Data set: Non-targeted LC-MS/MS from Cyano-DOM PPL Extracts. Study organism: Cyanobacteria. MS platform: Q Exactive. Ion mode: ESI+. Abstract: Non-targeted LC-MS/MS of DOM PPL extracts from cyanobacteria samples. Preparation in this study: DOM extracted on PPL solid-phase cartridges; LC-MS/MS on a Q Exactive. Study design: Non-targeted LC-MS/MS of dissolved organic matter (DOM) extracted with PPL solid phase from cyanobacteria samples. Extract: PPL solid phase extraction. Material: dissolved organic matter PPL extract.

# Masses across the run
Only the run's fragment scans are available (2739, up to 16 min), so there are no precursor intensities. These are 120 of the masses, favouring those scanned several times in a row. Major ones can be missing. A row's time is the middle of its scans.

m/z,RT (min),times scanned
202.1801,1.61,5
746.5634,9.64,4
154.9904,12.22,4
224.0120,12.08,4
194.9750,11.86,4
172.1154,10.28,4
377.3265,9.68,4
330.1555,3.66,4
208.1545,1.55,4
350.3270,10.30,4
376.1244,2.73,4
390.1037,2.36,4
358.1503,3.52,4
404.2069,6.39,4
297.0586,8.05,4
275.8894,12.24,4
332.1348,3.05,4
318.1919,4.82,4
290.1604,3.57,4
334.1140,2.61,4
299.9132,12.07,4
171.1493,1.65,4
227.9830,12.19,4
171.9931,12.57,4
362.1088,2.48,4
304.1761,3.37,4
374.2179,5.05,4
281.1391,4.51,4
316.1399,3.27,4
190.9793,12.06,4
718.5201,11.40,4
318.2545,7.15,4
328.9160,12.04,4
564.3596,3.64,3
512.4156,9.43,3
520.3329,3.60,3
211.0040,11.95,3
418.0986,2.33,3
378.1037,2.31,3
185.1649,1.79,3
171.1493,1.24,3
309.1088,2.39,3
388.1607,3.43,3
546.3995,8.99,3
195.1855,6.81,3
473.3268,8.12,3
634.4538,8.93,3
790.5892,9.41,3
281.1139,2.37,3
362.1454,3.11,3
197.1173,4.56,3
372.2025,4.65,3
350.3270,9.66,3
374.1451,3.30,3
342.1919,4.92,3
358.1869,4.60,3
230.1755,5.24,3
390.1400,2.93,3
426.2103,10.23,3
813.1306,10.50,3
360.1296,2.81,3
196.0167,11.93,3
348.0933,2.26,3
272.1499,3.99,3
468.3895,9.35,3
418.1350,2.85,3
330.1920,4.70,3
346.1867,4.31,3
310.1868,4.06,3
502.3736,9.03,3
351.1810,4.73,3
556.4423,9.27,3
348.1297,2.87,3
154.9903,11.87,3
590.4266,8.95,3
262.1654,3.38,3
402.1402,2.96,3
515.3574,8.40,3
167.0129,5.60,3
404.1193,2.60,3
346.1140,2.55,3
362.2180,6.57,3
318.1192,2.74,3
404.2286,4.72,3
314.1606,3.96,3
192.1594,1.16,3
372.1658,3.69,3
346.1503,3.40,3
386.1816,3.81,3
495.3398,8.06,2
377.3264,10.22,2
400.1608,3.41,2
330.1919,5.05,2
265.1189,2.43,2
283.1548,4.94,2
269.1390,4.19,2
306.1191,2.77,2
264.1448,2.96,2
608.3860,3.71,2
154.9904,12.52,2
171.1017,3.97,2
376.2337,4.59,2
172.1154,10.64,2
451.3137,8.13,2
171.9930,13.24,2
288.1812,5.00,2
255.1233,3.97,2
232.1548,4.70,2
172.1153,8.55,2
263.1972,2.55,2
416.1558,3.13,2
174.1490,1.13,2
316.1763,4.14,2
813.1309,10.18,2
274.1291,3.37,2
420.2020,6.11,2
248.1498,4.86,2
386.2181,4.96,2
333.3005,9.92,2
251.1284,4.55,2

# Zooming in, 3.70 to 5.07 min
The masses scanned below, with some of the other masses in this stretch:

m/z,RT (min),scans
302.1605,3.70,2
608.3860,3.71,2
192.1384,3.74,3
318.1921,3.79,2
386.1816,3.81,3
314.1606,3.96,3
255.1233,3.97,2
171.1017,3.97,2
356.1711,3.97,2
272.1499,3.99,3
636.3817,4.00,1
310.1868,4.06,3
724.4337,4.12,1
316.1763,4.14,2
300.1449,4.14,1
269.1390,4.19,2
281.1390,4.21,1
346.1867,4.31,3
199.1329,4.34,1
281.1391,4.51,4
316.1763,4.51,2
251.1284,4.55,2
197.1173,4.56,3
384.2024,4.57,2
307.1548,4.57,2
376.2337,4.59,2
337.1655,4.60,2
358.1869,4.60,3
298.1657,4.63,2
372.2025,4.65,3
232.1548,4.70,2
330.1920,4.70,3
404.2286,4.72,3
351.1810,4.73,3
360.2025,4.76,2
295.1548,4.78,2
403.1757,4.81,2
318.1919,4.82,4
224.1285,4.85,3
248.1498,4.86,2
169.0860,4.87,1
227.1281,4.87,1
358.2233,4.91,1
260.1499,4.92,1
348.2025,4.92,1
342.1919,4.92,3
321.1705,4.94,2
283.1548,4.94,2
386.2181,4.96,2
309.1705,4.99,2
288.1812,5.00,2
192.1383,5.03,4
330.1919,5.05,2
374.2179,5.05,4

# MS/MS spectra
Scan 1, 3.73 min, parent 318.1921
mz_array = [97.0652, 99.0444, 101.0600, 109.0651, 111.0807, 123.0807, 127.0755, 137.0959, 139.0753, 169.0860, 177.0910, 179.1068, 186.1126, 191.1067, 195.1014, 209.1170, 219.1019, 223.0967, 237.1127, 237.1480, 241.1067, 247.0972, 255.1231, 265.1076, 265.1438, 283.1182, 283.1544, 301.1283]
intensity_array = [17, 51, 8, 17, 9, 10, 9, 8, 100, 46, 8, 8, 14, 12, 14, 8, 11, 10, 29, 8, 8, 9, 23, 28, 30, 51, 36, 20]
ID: Likely formula C15H24O6 ([M+NH4]+, ion C15H28NO6+). Estimated probability 0.97.
Assigned peaks:
- 283.1544 C15H23O5+
- 265.1438 C15H21O4+
- 255.1231 C13H19O5+
- 241.1067 C12H17O5+
- 237.1480 C14H21O3+
- 237.1127 C13H17O4+
- 223.0967 C12H15O4+
- 219.1019 C13H15O3+
- 209.1170 C12H17O3+
- 191.1067 C12H15O2+
- 186.1126 C9H16NO3+
- 169.0860 C9H13O3+
- 139.0753 C8H11O2+
- 137.0959 C9H13O+
- 127.0755 C7H11O2+
- 123.0807 C8H11O+
- 111.0807 C7H11O+
- 109.0651 C7H9O+
- 101.0600 C5H9O2+
- 99.0444 C5H7O2+
- 97.0652 C6H9O+

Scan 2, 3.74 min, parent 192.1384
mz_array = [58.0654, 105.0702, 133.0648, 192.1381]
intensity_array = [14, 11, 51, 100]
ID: Composition C12H18NO+; not identified further. Estimated probability 0.91.
Assigned peaks:
- 192.1381 C12H18NO+ (precursor)
- 133.0648 C9H9O+
- 105.0702 C8H9+
- 58.0654 C3H8N+

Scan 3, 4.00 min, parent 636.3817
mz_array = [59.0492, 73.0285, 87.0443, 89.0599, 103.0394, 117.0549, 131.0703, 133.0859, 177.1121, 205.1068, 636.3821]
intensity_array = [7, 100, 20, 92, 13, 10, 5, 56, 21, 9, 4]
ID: Likely formula C27H54O15 ([M+NH4]+, ion C27H58NO15+). Estimated probability 0.97.
Assigned peaks:
- 636.3821 C27H58NO15+ (precursor)
- 205.1068 C9H17O5+
- 177.1121 C8H17O4+
- 133.0859 C6H13O3+
- 131.0703 C6H11O3+
- 117.0549 C5H9O3+
- 103.0394 C4H7O3+
- 89.0599 C4H9O2+
- 87.0443 C4H7O2+
- 73.0285 C3H5O2+
- 59.0492 C3H7O+
Ranked candidates for C27H54O15 [M+NH4]+:
- 16% O=C(O)CCOCCOCCOCCOCCOCCOCCOCCOCCOCCOCCOCCOCCO
- 11% O=COCCOCCOCCOCCOCCOCCOCCOCCOCCOCCOCCOCCOCCO (in silico)
- 7% COC(=O)COCCOCCOCCOCCOCCOCCOCCOCCOCCOCCOCCOCCO
- 66% none of these

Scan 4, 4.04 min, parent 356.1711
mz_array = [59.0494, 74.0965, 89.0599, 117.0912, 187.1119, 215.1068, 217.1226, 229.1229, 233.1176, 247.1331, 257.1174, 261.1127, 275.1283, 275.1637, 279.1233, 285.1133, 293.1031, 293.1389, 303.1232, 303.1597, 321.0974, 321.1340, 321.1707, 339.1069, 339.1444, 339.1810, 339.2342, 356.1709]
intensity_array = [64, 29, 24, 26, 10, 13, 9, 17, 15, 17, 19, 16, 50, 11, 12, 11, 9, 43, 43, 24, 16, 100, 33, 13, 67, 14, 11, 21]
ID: Composition C17H26NO7+; not identified further. Estimated probability 1.00.
Assigned peaks:
- 356.1709 C17H26NO7+ (precursor)
- 339.1444 C17H23O7+
- 321.1340 C17H21O6+
- 303.1232 C17H19O5+
- 293.1389 C16H21O5+
- 293.1031 C15H17O6+
- 285.1133 C17H17O4+
- 279.1233 C15H19O5+
- 275.1283 C16H19O4+
- 261.1127 C15H17O4+
- 257.1174 C16H17O3+
- 247.1331 C15H19O3+
- 233.1176 C14H17O3+
- 229.1229 C15H17O2+
- 217.1226 C14H17O2+
- 215.1068 C14H15O2+
- 187.1119 C13H15O+
- 117.0912 C6H13O2+
- 89.0599 C4H9O2+
- 59.0494 C3H7O+

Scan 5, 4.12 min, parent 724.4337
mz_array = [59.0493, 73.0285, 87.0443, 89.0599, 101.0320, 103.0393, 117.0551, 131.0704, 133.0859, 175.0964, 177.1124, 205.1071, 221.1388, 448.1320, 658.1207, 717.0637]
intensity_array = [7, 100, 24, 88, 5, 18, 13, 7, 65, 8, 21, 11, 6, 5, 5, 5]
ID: Likely formula C31H62O17 ([M+NH4]+, ion C31H66NO17+). Estimated probability 0.81.
Assigned peaks:
- 221.1388 C10H21O5+
- 205.1071 C9H17O5+
- 177.1124 C8H17O4+
- 175.0964 C8H15O4+
- 133.0859 C6H13O3+
- 131.0704 C6H11O3+
- 117.0551 C5H9O3+
- 103.0393 C4H7O3+
- 89.0599 C4H9O2+
- 87.0443 C4H7O2+
- 73.0285 C3H5O2+
- 59.0493 C3H7O+
Ranked candidates for C31H62O17 [M+NH4]+:
- 15% O=C(O)CCOCCOCCOCCOCCOCCOCCOCCOCCOCCOCCOCCOCCOCCOCCO
- 10% O=COCCOCCOCCOCCOCCOCCOCCOCCOCCOCCOCCOCCOCCOCCOCCO (in silico)
- 8% COC(=O)COCCOCCOCCOCCOCCOCCOCCOCCOCCOCCOCCOCCOCCOCCO
- 67% none of these

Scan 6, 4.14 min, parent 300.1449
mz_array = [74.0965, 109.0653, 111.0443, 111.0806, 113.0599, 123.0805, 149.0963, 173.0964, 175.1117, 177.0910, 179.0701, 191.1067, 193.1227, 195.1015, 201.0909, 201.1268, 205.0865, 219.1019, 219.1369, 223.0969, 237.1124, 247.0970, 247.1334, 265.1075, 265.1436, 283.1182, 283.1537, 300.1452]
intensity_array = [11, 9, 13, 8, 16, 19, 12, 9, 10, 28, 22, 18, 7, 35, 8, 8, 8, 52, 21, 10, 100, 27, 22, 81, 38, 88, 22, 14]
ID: Likely formula C14H18O6 ([M+NH4]+, ion C14H22NO6+). Estimated probability 1.00.
Assigned peaks:
- 300.1452 C14H22NO6+ (precursor)
- 283.1182 C14H19O6+
- 265.1075 C14H17O5+
- 247.0970 C14H15O4+
- 237.1124 C13H17O4+
- 223.0969 C12H15O4+
- 219.1019 C13H15O3+
- 205.0865 C12H13O3+
- 201.0909 C13H13O2+
- 195.1015 C11H15O3+
- 193.1227 C12H17O2+
- 191.1067 C12H15O2+
- 179.0701 C10H11O3+
- 177.0910 C11H13O2+
- 175.1117 C12H15O+
- 173.0964 C12H13O+
- 149.0963 C10H13O+
- 123.0805 C8H11O+
- 113.0599 C6H9O2+
- 111.0806 C7H11O+
- 111.0443 C6H7O2+
- 109.0653 C7H9O+

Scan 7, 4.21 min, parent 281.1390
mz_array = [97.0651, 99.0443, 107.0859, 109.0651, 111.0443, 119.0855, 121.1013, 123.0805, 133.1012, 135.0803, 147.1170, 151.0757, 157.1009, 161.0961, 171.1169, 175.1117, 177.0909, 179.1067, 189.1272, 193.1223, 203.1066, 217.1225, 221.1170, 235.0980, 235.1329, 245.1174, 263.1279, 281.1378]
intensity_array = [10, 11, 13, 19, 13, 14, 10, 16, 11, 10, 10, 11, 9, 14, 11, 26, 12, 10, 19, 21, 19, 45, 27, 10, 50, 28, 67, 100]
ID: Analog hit: Damsin | C=C1C(=O)OC2C1CCC(C)C1CCC(=O)C12C | [M+H]+ | delta +31.9898 | +O2. That gives C15H20O5 ([M+H]+). The link is tentative.
Assigned peaks:
- 281.1378 C15H21O5+ (precursor)
- 263.1279 C15H19O4+
- 245.1174 C15H17O3+
- 235.1329 C14H19O3+
- 221.1170 C13H17O3+
- 217.1225 C14H17O2+
- 203.1066 C13H15O2+
- 193.1223 C12H17O2+
- 189.1272 C13H17O+
- 179.1067 C11H15O2+
- 177.0909 C11H13O2+
- 175.1117 C12H15O+
- 171.1169 C13H15+
- 161.0961 C11H13O+
- 157.1009 C12H13+
- 151.0757 C9H11O2+
- 147.1170 C11H15+
- 135.0803 C9H11O+
- 133.1012 C10H13+
- 123.0805 C8H11O+
- 121.1013 C9H13+
- 119.0855 C9H11+
- 111.0443 C6H7O2+
- 109.0651 C7H9O+
- 107.0859 C8H11+
- 99.0443 C5H7O2+
- 97.0651 C6H9O+

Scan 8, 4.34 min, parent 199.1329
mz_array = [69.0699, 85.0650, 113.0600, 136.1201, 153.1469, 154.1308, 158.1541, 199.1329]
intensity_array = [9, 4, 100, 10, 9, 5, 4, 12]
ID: Composition C11H19O3+; not identified further. Estimated probability 0.97.
Assigned peaks:
- 199.1329 C11H19O3+ (precursor)
- 113.0600 C6H9O2+
- 85.0650 C5H9O+
- 69.0699 C5H9+

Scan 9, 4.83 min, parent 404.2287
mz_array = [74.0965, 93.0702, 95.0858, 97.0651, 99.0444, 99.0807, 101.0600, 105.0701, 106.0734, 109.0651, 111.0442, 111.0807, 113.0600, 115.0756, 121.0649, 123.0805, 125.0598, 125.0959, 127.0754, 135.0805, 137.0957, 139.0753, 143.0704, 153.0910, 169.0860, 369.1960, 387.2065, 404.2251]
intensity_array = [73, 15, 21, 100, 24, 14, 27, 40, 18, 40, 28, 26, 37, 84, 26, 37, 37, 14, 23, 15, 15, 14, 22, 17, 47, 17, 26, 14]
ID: Composition C19H34NO8+; not identified further. Estimated probability 0.92.
Assigned peaks:
- 404.2251 C19H34NO8+ (precursor)
- 169.0860 C9H13O3+
- 153.0910 C9H13O2+
- 143.0704 C7H11O3+
- 139.0753 C8H11O2+
- 137.0957 C9H13O+
- 135.0805 C9H11O+
- 127.0754 C7H11O2+
- 125.0959 C8H13O+
- 125.0598 C7H9O2+
- 123.0805 C8H11O+
- 121.0649 C8H9O+
- 115.0756 C6H11O2+
- 113.0600 C6H9O2+
- 111.0807 C7H11O+
- 111.0442 C6H7O2+
- 109.0651 C7H9O+
- 105.0701 C8H9+
- 101.0600 C5H9O2+
- 99.0807 C6H11O+
- 99.0444 C5H7O2+
- 97.0651 C6H9O+
- 95.0858 C7H11+
- 93.0702 C7H9+

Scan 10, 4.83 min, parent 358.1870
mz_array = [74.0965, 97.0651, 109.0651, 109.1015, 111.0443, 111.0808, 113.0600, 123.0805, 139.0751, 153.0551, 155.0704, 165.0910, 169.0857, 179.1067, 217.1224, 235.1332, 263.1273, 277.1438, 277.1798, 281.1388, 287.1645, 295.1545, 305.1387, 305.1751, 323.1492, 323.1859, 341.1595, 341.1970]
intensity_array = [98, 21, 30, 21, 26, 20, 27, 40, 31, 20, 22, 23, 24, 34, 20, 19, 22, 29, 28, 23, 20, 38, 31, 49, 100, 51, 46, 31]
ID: Composition C17H28NO7+; not identified further. Estimated probability 0.98.
Assigned peaks:
- 341.1595 C17H25O7+
- 323.1492 C17H23O6+
- 305.1387 C17H21O5+
- 295.1545 C16H23O5+
- 281.1388 C15H21O5+
- 277.1438 C16H21O4+
- 263.1273 C15H19O4+
- 235.1332 C14H19O3+
- 217.1224 C14H17O2+
- 179.1067 C11H15O2+
- 169.0857 C9H13O3+
- 165.0910 C10H13O2+
- 155.0704 C8H11O3+
- 153.0551 C8H9O3+
- 139.0751 C8H11O2+
- 123.0805 C8H11O+
- 113.0600 C6H9O2+
- 111.0808 C7H11O+
- 111.0443 C6H7O2+
- 109.1015 C8H13+
- 109.0651 C7H9O+
- 97.0651 C6H9O+

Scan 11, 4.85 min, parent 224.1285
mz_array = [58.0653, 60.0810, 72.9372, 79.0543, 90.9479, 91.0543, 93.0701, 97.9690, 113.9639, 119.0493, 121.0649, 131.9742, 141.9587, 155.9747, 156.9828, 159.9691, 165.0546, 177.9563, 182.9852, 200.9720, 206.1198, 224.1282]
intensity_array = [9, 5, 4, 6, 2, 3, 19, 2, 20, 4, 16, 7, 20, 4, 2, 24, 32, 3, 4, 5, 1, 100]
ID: Composition C12H18NO3+; not identified further. Estimated probability 1.00.
Assigned peaks:
- 224.1282 C12H18NO3+ (precursor)
- 165.0546 C9H9O3+
- 121.0649 C8H9O+
- 119.0493 C8H7O+
- 93.0701 C7H9+
- 91.0543 C7H7+
- 79.0543 C6H7+
- 60.0810 C3H10N+
- 58.0653 C3H8N+

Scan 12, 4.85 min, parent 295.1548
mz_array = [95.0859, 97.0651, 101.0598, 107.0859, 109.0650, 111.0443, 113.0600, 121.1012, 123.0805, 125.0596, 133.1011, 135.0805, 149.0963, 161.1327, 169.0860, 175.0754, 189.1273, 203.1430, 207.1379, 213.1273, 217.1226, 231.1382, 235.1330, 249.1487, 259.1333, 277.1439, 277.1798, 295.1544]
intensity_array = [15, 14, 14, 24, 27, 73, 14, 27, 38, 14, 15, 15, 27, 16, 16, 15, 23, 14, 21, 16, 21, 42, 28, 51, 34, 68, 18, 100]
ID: Tentative composition C16H23O5+. Estimated probability 0.89.
Assigned peaks:
- 295.1544 C16H23O5+ (precursor)
- 277.1439 C16H21O4+
- 259.1333 C16H19O3+
- 249.1487 C15H21O3+
- 235.1330 C14H19O3+
- 231.1382 C15H19O2+
- 217.1226 C14H17O2+
- 213.1273 C15H17O+
- 207.1379 C13H19O2+
- 203.1430 C14H19O+
- 189.1273 C13H17O+
- 175.0754 C11H11O2+
- 169.0860 C9H13O3+
- 161.1327 C12H17+
- 149.0963 C10H13O+
- 135.0805 C9H11O+
- 133.1011 C10H13+
- 125.0596 C7H9O2+
- 123.0805 C8H11O+
- 121.1012 C9H13+
- 113.0600 C6H9O2+
- 111.0443 C6H7O2+
- 109.0650 C7H9O+
- 107.0859 C8H11+
- 101.0598 C5H9O2+
- 97.0651 C6H9O+
- 95.0859 C7H11+

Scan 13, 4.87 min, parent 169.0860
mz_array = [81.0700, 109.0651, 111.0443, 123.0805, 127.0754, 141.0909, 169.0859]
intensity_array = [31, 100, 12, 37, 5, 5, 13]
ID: Composition C9H13O3+; not identified further. Estimated probability 1.00.
Assigned peaks:
- 169.0859 C9H13O3+ (precursor)
- 141.0909 C8H13O2+
- 127.0754 C7H11O2+
- 123.0805 C8H11O+
- 111.0443 C6H7O2+
- 109.0651 C7H9O+
- 81.0700 C6H9+

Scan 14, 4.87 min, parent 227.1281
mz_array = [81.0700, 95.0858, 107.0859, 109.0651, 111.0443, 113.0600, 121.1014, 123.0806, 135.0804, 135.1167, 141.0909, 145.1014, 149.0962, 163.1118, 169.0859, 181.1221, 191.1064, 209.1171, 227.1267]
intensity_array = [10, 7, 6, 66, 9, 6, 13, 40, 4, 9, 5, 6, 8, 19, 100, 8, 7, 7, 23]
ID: Composition C12H19O4+; not identified further. Estimated probability 1.00.
Assigned peaks:
- 227.1267 C12H19O4+ (precursor)
- 209.1171 C12H17O3+
- 191.1064 C12H15O2+
- 181.1221 C11H17O2+
- 169.0859 C9H13O3+
- 163.1118 C11H15O+
- 149.0962 C10H13O+
- 145.1014 C11H13+
- 141.0909 C8H13O2+
- 135.1167 C10H15+
- 135.0804 C9H11O+
- 123.0806 C8H11O+
- 121.1014 C9H13+
- 113.0600 C6H9O2+
- 111.0443 C6H7O2+
- 109.0651 C7H9O+
- 107.0859 C8H11+
- 95.0858 C7H11+
- 81.0700 C6H9+

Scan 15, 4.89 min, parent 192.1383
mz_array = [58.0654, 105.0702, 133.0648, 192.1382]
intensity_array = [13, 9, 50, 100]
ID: Composition C12H18NO+; not identified further. Estimated probability 0.91.
Assigned peaks:
- 192.1382 C12H18NO+ (precursor)
- 133.0648 C9H9O+
- 105.0702 C8H9+
- 58.0654 C3H8N+

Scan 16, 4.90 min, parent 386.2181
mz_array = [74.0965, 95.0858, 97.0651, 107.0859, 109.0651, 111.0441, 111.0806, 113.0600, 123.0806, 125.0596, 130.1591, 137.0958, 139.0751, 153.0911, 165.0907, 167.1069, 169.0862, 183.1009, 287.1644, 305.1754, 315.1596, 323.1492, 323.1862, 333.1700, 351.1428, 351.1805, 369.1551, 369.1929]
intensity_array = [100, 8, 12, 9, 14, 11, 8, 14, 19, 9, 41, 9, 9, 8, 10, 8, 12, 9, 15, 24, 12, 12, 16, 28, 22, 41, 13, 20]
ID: Composition C19H32NO7+; not identified further. Estimated probability 0.97.
Assigned peaks:
- 369.1929 C19H29O7+
- 351.1805 C19H27O6+
- 333.1700 C19H25O5+
- 323.1862 C18H27O5+
- 323.1492 C17H23O6+
- 315.1596 C19H23O4+
- 305.1754 C18H25O4+
- 287.1644 C18H23O3+
- 183.1009 C10H15O3+
- 169.0862 C9H13O3+
- 167.1069 C10H15O2+
- 165.0907 C10H13O2+
- 153.0911 C9H13O2+
- 139.0751 C8H11O2+
- 137.0958 C9H13O+
- 125.0596 C7H9O2+
- 123.0806 C8H11O+
- 113.0600 C6H9O2+
- 111.0806 C7H11O+
- 111.0441 C6H7O2+
- 109.0651 C7H9O+
- 107.0859 C8H11+
- 97.0651 C6H9O+
- 95.0858 C7H11+

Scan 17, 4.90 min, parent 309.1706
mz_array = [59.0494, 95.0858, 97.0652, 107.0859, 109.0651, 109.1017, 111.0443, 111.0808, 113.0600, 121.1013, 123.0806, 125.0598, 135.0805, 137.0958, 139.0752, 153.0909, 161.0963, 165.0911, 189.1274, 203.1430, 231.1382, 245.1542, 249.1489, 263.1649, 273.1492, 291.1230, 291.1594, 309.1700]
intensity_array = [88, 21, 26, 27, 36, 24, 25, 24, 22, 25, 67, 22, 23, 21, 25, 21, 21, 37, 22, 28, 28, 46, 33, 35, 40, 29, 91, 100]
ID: Composition C17H25O5+; not identified further. Estimated probability 0.92.
Assigned peaks:
- 309.1700 C17H25O5+ (precursor)
- 291.1594 C17H23O4+
- 273.1492 C17H21O3+
- 263.1649 C16H23O3+
- 249.1489 C15H21O3+
- 245.1542 C16H21O2+
- 231.1382 C15H19O2+
- 203.1430 C14H19O+
- 189.1274 C13H17O+
- 165.0911 C10H13O2+
- 161.0963 C11H13O+
- 153.0909 C9H13O2+
- 139.0752 C8H11O2+
- 137.0958 C9H13O+
- 135.0805 C9H11O+
- 125.0598 C7H9O2+
- 123.0806 C8H11O+
- 121.1013 C9H13+
- 113.0600 C6H9O2+
- 111.0808 C7H11O+
- 111.0443 C6H7O2+
- 109.1017 C8H13+
- 109.0651 C7H9O+
- 107.0859 C8H11+
- 97.0652 C6H9O+
- 95.0858 C7H11+
- 59.0494 C3H7O+
Ranked candidates for C17H24O5 [M+H]+:
- 15% CC(=O)C1=C(C)C2CCC(C)C3CCC4(C)OOC23C(O1)O4
- 5% C=CCC1C(=O)OC2OC3(C)CCC4C(C)CCC1C24OO3
- 3% CC12CC3OC34C(C)(C)OC(=O)CCC4(C)C1CCC(=O)O2
- 77% none of these

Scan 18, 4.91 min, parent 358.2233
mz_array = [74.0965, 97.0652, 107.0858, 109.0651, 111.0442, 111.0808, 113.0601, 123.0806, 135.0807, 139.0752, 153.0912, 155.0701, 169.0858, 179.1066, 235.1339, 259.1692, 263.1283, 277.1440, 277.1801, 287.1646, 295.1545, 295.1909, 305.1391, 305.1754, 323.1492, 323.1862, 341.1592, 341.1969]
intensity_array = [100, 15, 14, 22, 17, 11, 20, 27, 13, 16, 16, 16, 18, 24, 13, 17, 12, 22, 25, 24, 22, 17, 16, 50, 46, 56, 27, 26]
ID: Composition C18H32NO6+; not identified further. Estimated probability 0.99.
Assigned peaks:
- 341.1969 C18H29O6+
- 323.1862 C18H27O5+
- 305.1754 C18H25O4+
- 295.1909 C17H27O4+
- 295.1545 C16H23O5+
- 287.1646 C18H23O3+
- 277.1801 C17H25O3+
- 277.1440 C16H21O4+
- 263.1283 C15H19O4+
- 259.1692 C17H23O2+
- 179.1066 C11H15O2+
- 169.0858 C9H13O3+
- 155.0701 C8H11O3+
- 153.0912 C9H13O2+
- 139.0752 C8H11O2+
- 135.0807 C9H11O+
- 123.0806 C8H11O+
- 113.0601 C6H9O2+
- 111.0808 C7H11O+
- 111.0442 C6H7O2+
- 109.0651 C7H9O+
- 107.0858 C8H11+
- 97.0652 C6H9O+

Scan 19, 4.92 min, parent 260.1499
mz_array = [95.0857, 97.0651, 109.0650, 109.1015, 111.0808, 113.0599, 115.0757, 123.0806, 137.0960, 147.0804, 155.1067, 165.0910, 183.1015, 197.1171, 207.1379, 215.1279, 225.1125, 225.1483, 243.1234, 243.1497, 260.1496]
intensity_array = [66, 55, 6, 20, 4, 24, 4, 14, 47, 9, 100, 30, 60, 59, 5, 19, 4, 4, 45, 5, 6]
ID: Composition C12H22NO5+; not identified further. Estimated probability 1.00.
Assigned peaks:
- 260.1496 C12H22NO5+ (precursor)
- 243.1234 C12H19O5+
- 225.1125 C12H17O4+
- 215.1279 C11H19O4+
- 197.1171 C11H17O3+
- 183.1015 C10H15O3+
- 165.0910 C10H13O2+
- 155.1067 C9H15O2+
- 147.0804 C10H11O+
- 137.0960 C9H13O+
- 123.0806 C8H11O+
- 115.0757 C6H11O2+
- 113.0599 C6H9O2+
- 111.0808 C7H11O+
- 109.1015 C8H13+
- 109.0650 C7H9O+
- 97.0651 C6H9O+
- 95.0857 C7H11+

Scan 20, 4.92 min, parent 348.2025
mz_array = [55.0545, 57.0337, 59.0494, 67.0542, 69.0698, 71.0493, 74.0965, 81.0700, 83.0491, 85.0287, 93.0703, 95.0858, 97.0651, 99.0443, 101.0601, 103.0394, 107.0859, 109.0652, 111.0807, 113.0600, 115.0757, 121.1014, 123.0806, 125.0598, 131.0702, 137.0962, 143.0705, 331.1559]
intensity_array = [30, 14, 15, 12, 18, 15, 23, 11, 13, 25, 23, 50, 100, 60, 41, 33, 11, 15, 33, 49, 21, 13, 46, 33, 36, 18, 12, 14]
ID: Composition C16H30NO7+; not identified further. Estimated probability 0.96.
Assigned peaks:
- 143.0705 C7H11O3+
- 137.0962 C9H13O+
- 131.0702 C6H11O3+
- 125.0598 C7H9O2+
- 123.0806 C8H11O+
- 121.1014 C9H13+
- 115.0757 C6H11O2+
- 113.0600 C6H9O2+
- 111.0807 C7H11O+
- 109.0652 C7H9O+
- 107.0859 C8H11+
- 103.0394 C4H7O3+
- 101.0601 C5H9O2+
- 99.0443 C5H7O2+
- 97.0651 C6H9O+
- 95.0858 C7H11+
- 93.0703 C7H9+
- 85.0287 C4H5O2+
- 83.0491 C5H7O+
- 81.0700 C6H9+
- 71.0493 C4H7O+
- 69.0698 C5H9+
- 67.0542 C5H7+
- 59.0494 C3H7O+
- 57.0337 C3H5O+
- 55.0545 C4H7+

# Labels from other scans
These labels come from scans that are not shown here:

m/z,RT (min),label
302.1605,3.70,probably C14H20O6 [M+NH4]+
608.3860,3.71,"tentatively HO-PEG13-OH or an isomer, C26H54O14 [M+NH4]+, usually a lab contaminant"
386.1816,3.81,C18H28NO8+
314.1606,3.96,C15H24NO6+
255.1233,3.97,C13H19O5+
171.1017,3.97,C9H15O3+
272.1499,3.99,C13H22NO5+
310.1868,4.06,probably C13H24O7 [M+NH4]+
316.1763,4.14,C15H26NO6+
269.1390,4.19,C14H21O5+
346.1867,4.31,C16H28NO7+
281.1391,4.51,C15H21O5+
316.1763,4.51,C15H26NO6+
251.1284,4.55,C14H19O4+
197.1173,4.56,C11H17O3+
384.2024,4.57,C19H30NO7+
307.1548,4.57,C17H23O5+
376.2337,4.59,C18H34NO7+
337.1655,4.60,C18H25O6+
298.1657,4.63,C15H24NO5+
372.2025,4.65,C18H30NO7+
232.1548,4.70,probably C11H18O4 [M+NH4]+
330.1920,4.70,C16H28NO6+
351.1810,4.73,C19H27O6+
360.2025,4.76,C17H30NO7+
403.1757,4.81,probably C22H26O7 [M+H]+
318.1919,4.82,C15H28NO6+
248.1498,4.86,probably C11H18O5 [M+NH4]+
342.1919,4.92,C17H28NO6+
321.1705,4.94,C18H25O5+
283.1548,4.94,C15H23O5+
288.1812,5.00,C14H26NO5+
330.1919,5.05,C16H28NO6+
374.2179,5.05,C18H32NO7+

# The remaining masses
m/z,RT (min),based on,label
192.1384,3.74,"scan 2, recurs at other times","C12H18NO+ (perhaps background, or a peak's tail)"
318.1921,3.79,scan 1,probably C15H24O6 [M+NH4]+
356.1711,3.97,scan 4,C17H26NO7+
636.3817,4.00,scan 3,"probably C27H54O15 [M+NH4]+, in a PEG-type series, so probably a contaminant"
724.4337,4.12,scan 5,"probably C31H62O17 [M+NH4]+, in a PEG-type series, so probably a contaminant"
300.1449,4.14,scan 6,probably C14H18O6 [M+NH4]+
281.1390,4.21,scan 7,probably C15H20O5 [M+H]+
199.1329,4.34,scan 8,C11H19O3+
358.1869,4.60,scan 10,C17H28NO7+
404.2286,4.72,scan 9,C19H34NO8+
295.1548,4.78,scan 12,tentatively C16H23O5+
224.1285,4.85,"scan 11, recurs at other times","C12H18NO3+ (perhaps background, or a peak's tail)"
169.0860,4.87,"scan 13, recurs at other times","C9H13O3+ (perhaps background, or a peak's tail)"
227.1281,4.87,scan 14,C12H19O4+
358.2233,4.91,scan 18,C18H32NO6+
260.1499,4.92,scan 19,C12H22NO5+
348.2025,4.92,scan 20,C16H30NO7+
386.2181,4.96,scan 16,C19H32NO7+
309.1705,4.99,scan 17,C17H25O5+
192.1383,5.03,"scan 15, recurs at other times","C12H18NO+ (perhaps background, or a peak's tail)"